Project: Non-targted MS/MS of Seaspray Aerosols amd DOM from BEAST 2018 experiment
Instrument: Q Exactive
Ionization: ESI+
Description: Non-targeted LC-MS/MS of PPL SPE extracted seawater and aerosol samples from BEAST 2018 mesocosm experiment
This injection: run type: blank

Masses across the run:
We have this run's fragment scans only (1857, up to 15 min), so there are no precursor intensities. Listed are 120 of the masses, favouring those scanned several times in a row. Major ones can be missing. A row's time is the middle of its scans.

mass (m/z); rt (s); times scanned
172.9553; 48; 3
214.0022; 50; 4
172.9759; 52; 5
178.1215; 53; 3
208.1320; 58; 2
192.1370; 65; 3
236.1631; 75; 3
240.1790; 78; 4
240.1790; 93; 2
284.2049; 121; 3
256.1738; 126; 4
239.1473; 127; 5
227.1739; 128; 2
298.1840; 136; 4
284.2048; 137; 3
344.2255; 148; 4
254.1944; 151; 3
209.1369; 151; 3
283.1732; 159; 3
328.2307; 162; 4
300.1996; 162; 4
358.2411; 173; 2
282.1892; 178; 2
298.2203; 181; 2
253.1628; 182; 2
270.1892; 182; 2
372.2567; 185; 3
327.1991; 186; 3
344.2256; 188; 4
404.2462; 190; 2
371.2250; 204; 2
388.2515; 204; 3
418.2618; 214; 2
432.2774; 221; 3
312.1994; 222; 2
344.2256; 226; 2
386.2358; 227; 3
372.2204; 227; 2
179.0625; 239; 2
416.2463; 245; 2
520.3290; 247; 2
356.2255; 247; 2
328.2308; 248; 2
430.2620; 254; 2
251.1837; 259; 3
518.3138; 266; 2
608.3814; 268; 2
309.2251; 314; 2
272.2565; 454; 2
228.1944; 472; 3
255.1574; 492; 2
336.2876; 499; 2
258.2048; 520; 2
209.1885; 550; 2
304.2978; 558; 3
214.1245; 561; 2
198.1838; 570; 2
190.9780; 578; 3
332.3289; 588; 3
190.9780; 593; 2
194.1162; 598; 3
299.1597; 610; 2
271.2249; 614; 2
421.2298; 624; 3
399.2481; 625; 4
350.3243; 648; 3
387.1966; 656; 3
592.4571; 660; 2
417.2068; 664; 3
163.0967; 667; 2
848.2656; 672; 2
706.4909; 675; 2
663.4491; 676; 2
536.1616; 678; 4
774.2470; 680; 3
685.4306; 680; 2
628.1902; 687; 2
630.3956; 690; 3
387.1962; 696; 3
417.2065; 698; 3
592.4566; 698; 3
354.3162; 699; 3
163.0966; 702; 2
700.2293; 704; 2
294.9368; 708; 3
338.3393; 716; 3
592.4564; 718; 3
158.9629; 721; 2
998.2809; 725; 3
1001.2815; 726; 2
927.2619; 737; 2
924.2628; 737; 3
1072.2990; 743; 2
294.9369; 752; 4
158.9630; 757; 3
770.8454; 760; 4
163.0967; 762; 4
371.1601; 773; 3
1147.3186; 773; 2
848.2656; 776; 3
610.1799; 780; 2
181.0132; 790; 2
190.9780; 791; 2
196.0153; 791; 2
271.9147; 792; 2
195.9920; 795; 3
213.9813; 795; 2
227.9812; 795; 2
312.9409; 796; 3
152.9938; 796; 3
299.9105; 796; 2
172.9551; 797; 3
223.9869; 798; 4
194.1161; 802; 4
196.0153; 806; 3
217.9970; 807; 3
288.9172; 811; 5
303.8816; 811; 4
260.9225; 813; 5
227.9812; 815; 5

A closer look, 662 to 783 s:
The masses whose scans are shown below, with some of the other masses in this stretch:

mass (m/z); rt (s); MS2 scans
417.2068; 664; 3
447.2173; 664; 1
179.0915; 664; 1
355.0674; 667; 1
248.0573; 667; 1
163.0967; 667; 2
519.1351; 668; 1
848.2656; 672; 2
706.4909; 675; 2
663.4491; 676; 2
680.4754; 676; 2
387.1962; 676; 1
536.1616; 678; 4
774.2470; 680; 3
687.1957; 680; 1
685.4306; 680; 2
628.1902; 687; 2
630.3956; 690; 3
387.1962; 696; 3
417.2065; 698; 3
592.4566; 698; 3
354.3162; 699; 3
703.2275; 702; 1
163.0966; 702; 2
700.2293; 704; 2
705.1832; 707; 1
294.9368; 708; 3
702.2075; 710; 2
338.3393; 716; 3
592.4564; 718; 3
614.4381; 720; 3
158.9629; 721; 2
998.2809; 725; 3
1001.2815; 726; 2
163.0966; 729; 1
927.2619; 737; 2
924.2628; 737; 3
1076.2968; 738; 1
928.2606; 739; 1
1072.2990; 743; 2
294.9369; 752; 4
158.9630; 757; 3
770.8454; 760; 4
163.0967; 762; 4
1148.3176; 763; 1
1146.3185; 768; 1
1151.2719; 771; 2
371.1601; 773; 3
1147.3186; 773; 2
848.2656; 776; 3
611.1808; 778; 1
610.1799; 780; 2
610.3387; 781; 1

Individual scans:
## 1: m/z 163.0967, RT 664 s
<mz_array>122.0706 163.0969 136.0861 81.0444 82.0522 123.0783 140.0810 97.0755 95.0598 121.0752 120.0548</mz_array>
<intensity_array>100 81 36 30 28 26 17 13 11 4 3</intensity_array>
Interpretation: Composition C8H11N4+; not identified further. Confidence 1.00.
Annotated peaks:
81.0444 = C4H5N2+
95.0598 = C5H7N2+
97.0755 = C5H9N2+
121.0752 = C7H9N2+
122.0706 = C6H8N3+
123.0783 = C6H9N3+•
136.0861 = C7H10N3+
163.0969 = precursor

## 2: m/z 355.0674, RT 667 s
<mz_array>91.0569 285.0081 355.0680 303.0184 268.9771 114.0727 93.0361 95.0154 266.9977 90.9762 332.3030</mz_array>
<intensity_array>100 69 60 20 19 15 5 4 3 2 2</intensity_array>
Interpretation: Likely siloxane background ion. Confidence 0.95.

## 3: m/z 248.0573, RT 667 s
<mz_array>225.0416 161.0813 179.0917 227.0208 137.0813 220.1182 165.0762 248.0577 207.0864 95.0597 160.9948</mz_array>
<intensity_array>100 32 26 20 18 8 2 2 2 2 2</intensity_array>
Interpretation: No annotation.

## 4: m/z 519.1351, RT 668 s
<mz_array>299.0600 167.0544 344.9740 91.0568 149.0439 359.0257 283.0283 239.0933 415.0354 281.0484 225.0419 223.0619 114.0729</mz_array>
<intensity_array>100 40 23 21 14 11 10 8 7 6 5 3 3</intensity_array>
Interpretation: Likely siloxane background ion. Confidence 0.95.

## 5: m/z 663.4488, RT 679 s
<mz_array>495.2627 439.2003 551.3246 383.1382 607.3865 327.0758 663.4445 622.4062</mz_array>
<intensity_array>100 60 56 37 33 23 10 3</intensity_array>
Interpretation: Level 2: Tris(2,4-di-tert-butylphenyl)phosphate | C42H63O4P | [M+H]+ | CC(C)(C)c1ccc(OP(=O)(Oc2ccc(C(C)(C)C)cc2C(C)(C)C)Oc2ccc(C(C)(C)C)cc2C(C)(C)C)c(C(C)(C)C)c1. Compound class: Organic acids and derivatives / Organic phosphoric acids and derivatives.
Annotated peaks:
383.1382 = C22H24O4P+
439.2003 = C26H32O4P+
495.2627 = C30H40O4P+
551.3246 = C34H48O4P+
607.3865 = C38H56O4P+
663.4445 = precursor

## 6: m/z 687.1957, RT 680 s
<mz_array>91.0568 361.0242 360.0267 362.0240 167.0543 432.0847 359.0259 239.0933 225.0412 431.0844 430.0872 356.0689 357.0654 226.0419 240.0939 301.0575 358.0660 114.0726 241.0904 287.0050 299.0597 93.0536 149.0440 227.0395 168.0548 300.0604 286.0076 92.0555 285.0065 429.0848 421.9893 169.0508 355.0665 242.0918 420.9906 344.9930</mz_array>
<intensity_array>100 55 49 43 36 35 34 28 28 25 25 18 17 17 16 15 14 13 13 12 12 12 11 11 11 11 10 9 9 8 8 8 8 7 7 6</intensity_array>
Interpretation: Unassigned.

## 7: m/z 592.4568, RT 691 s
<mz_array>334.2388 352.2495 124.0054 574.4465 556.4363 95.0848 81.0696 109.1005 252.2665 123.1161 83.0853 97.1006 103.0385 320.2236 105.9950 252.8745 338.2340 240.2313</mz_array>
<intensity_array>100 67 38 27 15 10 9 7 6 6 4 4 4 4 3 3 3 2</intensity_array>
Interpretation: Ion C32H66NO6S+, likely [M+H]+ of C32H65NO6S; structure open. Confidence 0.95. Likely class: Fatty Acyls.
Annotated peaks:
81.0696 = C6H9+
83.0853 = C6H11+
95.0848 = C7H11+
97.1006 = C7H13+
103.0385 = C4H7O3+
109.1005 = C8H13+
123.1161 = C9H15+
124.0054 = C2H6NO3S+
252.2665 = C17H34N+
334.2388 = C17H36NO3S+
352.2495 = C17H38NO4S+
556.4363 = C32H62NO4S+
574.4465 = C32H64NO5S+
Ranked candidates for C32H65NO6S [M+H]+:
CC(C)CCCCCCCCCCCC(O)C(CS(=O)(=O)O)NC(=O)C(O)CCCCCCCCCCC(C)C: 0.17
CCCCCCCCCCCCCCC(O)C(CS(=O)(=O)O)NC(=O)C(O)CCCCCCCCCCCCC: 0.03
something else: 0.80

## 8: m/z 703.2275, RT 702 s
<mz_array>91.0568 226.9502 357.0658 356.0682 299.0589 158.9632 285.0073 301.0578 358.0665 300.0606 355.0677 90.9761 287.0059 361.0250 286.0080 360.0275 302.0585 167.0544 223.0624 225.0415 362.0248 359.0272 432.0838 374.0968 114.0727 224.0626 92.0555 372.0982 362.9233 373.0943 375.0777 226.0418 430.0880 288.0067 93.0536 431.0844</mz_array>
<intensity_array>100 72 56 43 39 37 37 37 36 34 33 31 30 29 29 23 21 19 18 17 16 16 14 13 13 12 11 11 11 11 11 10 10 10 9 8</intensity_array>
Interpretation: No annotation.

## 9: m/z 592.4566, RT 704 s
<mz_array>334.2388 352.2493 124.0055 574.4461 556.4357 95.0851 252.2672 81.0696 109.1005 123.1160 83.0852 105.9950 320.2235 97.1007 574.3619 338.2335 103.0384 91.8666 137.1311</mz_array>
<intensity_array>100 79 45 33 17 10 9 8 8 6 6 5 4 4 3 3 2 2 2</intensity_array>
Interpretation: Ion C32H66NO6S+, likely [M+H]+ of C32H65NO6S; structure open. Confidence 0.95.
Annotated peaks:
81.0696 = C6H9+
83.0852 = C6H11+
95.0851 = C7H11+
97.1007 = C7H13+
105.9950 = C2H4NO2S+
109.1005 = C8H13+
123.1160 = C9H15+
124.0055 = C2H6NO3S+
252.2672 = C17H34N+
320.2235 = C16H34NO3S+
334.2388 = C17H36NO3S+
352.2493 = C17H38NO4S+
556.4357 = C32H62NO4S+
574.4461 = C32H64NO5S+
Ranked candidates for C32H65NO6S [M+H]+:
CC(C)CCCCCCCCCCCC(O)C(CS(=O)(=O)O)NC(=O)C(O)CCCCCCCCCCC(C)C: 0.17
CCCCCCCCCCCCCCC(O)C(CS(=O)(=O)O)NC(=O)C(O)CCCCCCCCCCCCC: 0.03
something else: 0.80

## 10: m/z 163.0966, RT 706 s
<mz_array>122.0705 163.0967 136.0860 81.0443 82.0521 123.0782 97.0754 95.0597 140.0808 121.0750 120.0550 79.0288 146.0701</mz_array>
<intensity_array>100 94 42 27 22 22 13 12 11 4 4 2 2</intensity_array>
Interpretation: Composition C8H11N4+; not identified further. Confidence 1.00.
Annotated peaks:
81.0443 = C4H5N2+
95.0597 = C5H7N2+
97.0754 = C5H9N2+
122.0705 = C6H8N3+
123.0782 = C6H9N3+•
136.0860 = C7H10N3+
163.0967 = precursor

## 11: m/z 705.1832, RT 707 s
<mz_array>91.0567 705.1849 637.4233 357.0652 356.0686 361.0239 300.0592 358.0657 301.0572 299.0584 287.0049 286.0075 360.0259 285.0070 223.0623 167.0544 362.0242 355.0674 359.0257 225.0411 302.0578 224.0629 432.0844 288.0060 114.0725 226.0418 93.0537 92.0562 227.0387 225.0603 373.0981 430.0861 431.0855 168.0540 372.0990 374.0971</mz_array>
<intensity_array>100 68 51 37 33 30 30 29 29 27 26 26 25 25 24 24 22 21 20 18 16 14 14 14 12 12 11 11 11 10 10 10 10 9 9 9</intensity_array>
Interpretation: No confident match or formula.

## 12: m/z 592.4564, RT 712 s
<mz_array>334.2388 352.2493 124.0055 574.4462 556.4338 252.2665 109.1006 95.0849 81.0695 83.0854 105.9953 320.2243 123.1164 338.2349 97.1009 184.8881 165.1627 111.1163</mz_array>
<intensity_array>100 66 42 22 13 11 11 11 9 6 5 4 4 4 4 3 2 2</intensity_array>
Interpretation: Ion C32H66NO6S+, likely [M+H]+ of C32H65NO6S; structure open. Confidence 0.95. Likely class: Fatty Acyls.
Annotated peaks:
81.0695 = C6H9+
83.0854 = C6H11+
95.0849 = C7H11+
105.9953 = C2H4NO2S+
109.1006 = C8H13+
123.1164 = C9H15+
124.0055 = C2H6NO3S+
252.2665 = C17H34N+
320.2243 = C16H34NO3S+
334.2388 = C17H36NO3S+
352.2493 = C17H38NO4S+
574.4462 = C32H64NO5S+
Ranked candidates for C32H65NO6S [M+H]+:
CC(C)CCCCCCCCCCCC(O)C(CS(=O)(=O)O)NC(=O)C(O)CCCCCCCCCCC(C)C: 0.17
CCCCCCCCCCCCCCC(O)C(CS(=O)(=O)O)NC(=O)C(O)CCCCCCCCCCCCC: 0.03
something else: 0.80

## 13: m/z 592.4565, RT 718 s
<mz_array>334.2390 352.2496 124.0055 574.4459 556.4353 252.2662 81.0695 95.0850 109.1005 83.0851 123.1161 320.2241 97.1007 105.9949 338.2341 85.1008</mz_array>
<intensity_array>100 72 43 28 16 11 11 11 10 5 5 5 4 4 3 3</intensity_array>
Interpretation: Ion C32H66NO6S+, likely [M+H]+ of C32H65NO6S; structure open. Confidence 0.95. Likely class: Fatty Acyls.
Annotated peaks:
81.0695 = C6H9+
83.0851 = C6H11+
95.0850 = C7H11+
97.1007 = C7H13+
109.1005 = C8H13+
123.1161 = C9H15+
124.0055 = C2H6NO3S+
252.2662 = C17H34N+
320.2241 = C16H34NO3S+
334.2390 = C17H36NO3S+
352.2496 = C17H38NO4S+
556.4353 = C32H62NO4S+
574.4459 = C32H64NO5S+
Ranked candidates for C32H65NO6S [M+H]+:
CC(C)CCCCCCCCCCCC(O)C(CS(=O)(=O)O)NC(=O)C(O)CCCCCCCCCCC(C)C: 0.17
CCCCCCCCCCCCCCC(O)C(CS(=O)(=O)O)NC(=O)C(O)CCCCCCCCCCCCC: 0.03
something else: 0.80

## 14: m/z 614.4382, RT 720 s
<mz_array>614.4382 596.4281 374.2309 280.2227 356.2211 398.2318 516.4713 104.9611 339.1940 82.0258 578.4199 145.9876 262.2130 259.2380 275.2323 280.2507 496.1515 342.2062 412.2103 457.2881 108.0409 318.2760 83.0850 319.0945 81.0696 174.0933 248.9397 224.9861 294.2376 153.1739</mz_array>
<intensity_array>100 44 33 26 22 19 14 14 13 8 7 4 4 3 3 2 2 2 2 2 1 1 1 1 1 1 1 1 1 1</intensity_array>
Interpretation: Tentative composition C32H65NNaO6S+. Confidence 0.54.
Annotated peaks:
82.0258 = C2H5NNaO+
104.9611 = H2NaO3S+
145.9876 = C2H5NNaO3S+
262.2130 = C15H29NNaO+
275.2323 = C17H32NaO+
280.2227 = C15H31NNaO2+
339.1940 = C17H32NaO3S+
356.2211 = C17H35NNaO3S+
374.2309 = C17H37NNaO4S+
398.2318 = C19H37NNaO4S+
516.4713 = C32H63NNaO2+
596.4281 = C32H63NNaO5S+
614.4382 = precursor
Ranked candidates for C32H65NO6S [M+Na]+:
CC(C)CCCCCCCCCCCC(O)C(CS(=O)(=O)O)NC(=O)C(O)CCCCCCCCCCC(C)C: 0.19
something else: 0.81

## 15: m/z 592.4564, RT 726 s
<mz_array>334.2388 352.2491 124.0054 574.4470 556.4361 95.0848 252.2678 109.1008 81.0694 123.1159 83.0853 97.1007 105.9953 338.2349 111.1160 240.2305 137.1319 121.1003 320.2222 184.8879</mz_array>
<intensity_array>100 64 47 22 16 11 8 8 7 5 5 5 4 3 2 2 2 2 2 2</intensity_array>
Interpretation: Ion C32H66NO6S+, likely [M+H]+ of C32H65NO6S; structure open. Confidence 0.95. Likely class: Fatty Acyls.
Annotated peaks:
81.0694 = C6H9+
83.0853 = C6H11+
95.0848 = C7H11+
97.1007 = C7H13+
109.1008 = C8H13+
123.1159 = C9H15+
124.0054 = C2H6NO3S+
252.2678 = C17H34N+
334.2388 = C17H36NO3S+
352.2491 = C17H38NO4S+
556.4361 = C32H62NO4S+
574.4470 = C32H64NO5S+
Ranked candidates for C32H65NO6S [M+H]+:
CC(C)CCCCCCCCCCCC(O)C(CS(=O)(=O)O)NC(=O)C(O)CCCCCCCCCCC(C)C: 0.17
CCCCCCCCCCCCCCC(O)C(CS(=O)(=O)O)NC(=O)C(O)CCCCCCCCCCCCC: 0.03
something else: 0.80

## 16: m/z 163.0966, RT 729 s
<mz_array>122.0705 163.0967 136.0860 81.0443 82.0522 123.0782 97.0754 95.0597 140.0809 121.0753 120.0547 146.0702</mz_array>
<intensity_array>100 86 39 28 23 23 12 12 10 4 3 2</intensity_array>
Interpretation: Composition C8H11N4+; not identified further. Confidence 1.00.
Annotated peaks:
81.0443 = C4H5N2+
95.0597 = C5H7N2+
97.0754 = C5H9N2+
121.0753 = C7H9N2+
122.0705 = C6H8N3+
123.0782 = C6H9N3+•
136.0860 = C7H10N3+
163.0967 = precursor

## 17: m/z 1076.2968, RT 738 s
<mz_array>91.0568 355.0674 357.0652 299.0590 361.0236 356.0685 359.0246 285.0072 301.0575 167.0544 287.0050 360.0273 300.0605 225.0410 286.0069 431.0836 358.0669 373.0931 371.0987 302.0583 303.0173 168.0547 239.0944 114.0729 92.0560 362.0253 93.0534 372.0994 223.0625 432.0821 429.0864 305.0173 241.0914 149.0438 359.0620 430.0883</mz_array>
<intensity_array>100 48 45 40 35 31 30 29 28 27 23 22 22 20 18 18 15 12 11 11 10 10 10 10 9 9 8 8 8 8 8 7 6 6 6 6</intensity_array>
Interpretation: Unknown.

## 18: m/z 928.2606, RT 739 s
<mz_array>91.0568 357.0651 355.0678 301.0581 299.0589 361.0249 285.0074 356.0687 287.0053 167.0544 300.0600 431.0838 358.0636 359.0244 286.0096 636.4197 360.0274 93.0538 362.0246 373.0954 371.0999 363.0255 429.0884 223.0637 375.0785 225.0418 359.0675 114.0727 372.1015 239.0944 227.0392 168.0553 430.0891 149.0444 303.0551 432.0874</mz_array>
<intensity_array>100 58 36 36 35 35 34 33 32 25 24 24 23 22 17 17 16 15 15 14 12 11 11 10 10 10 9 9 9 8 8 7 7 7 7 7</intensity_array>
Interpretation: Not annotated.

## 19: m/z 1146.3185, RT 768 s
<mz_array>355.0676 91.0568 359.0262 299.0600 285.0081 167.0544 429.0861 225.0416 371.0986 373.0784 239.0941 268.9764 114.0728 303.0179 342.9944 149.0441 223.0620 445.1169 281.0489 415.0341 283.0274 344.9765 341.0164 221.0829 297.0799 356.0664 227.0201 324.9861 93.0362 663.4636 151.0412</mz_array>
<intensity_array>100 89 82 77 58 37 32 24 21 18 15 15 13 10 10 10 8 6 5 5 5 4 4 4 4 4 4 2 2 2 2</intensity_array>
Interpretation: Likely siloxane background ion. Confidence 0.95.

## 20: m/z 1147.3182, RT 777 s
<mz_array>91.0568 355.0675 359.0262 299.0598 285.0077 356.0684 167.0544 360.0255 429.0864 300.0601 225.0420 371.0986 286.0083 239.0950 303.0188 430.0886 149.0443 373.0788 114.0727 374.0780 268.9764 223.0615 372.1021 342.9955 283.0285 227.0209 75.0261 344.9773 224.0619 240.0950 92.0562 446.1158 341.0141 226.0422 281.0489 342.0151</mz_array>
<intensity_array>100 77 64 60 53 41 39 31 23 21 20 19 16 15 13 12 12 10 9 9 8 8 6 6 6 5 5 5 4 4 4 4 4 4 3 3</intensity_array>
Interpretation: Likely siloxane background ion. Confidence 0.95.

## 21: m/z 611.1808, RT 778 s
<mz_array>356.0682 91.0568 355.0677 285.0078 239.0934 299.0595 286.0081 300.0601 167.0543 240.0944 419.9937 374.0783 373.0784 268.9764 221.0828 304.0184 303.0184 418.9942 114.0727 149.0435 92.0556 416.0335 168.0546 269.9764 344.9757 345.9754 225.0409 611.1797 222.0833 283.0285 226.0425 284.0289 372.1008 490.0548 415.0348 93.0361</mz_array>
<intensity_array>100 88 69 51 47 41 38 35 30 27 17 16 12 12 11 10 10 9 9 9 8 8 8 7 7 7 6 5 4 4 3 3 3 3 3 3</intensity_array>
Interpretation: Unassigned.

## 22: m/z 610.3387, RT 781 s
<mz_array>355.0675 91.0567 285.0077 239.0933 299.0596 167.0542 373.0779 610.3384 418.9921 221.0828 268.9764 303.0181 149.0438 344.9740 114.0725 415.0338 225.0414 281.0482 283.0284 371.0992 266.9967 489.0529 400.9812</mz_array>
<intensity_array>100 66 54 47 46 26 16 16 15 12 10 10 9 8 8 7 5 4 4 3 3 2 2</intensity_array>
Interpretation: Likely siloxane background ion. Confidence 0.95.

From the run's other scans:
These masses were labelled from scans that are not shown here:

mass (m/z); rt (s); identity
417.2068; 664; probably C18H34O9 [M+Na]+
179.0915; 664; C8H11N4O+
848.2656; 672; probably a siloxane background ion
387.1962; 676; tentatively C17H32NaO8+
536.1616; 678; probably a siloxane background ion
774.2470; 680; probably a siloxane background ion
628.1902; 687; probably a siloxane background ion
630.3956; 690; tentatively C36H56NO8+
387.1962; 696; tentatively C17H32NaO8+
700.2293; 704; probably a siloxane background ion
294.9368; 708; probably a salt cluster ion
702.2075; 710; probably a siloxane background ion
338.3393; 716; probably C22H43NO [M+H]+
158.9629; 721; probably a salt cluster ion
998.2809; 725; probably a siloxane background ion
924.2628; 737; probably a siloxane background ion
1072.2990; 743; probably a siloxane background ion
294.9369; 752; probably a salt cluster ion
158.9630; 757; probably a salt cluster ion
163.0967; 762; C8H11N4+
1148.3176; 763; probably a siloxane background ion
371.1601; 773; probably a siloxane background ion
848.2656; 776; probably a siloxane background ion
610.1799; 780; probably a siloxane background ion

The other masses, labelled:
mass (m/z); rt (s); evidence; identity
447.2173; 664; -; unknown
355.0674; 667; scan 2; probably a siloxane background ion
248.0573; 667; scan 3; unknown
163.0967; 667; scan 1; C8H11N4+
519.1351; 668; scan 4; probably a siloxane background ion
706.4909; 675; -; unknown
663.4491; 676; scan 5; putatively Tris(2,4-di-tert-butylphenyl)phosphate, C42H63O4P [M+H]+, usually a lab contaminant
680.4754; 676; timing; probably [M+NH4]+ of the molecule that gives 663.4491 (putatively Tris(2,4-di-tert-butylphenyl)phosphate), usually a lab contaminant
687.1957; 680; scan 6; unknown
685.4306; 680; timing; probably [M+Na]+ of the molecule that gives 663.4491 (putatively Tris(2,4-di-tert-butylphenyl)phosphate), usually a lab contaminant
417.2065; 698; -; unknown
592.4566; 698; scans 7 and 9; probably C32H65NO6S [M+H]+
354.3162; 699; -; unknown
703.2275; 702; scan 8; unknown
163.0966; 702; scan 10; C8H11N4+
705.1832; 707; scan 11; unknown
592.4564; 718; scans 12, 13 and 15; probably C32H65NO6S [M+H]+
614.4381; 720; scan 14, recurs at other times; tentatively C32H65NNaO6S+ (perhaps background, or a peak's tail)
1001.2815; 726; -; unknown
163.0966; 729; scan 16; C8H11N4+
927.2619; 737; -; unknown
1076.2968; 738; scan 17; unknown
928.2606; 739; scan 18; unknown
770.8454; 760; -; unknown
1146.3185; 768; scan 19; probably a siloxane background ion
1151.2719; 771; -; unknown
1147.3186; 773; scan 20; probably a siloxane background ion
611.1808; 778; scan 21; unknown
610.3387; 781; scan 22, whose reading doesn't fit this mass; unknown

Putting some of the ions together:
- At 676 s, 3 masses probably come from one molecule, putatively Tris(2,4-di-tert-butylphenyl)phosphate (C42H63O4P), usually a lab contaminant: 663.4491 [M+H]+, 685.4306 [M+Na]+ and 680.4754 [M+NH4]+.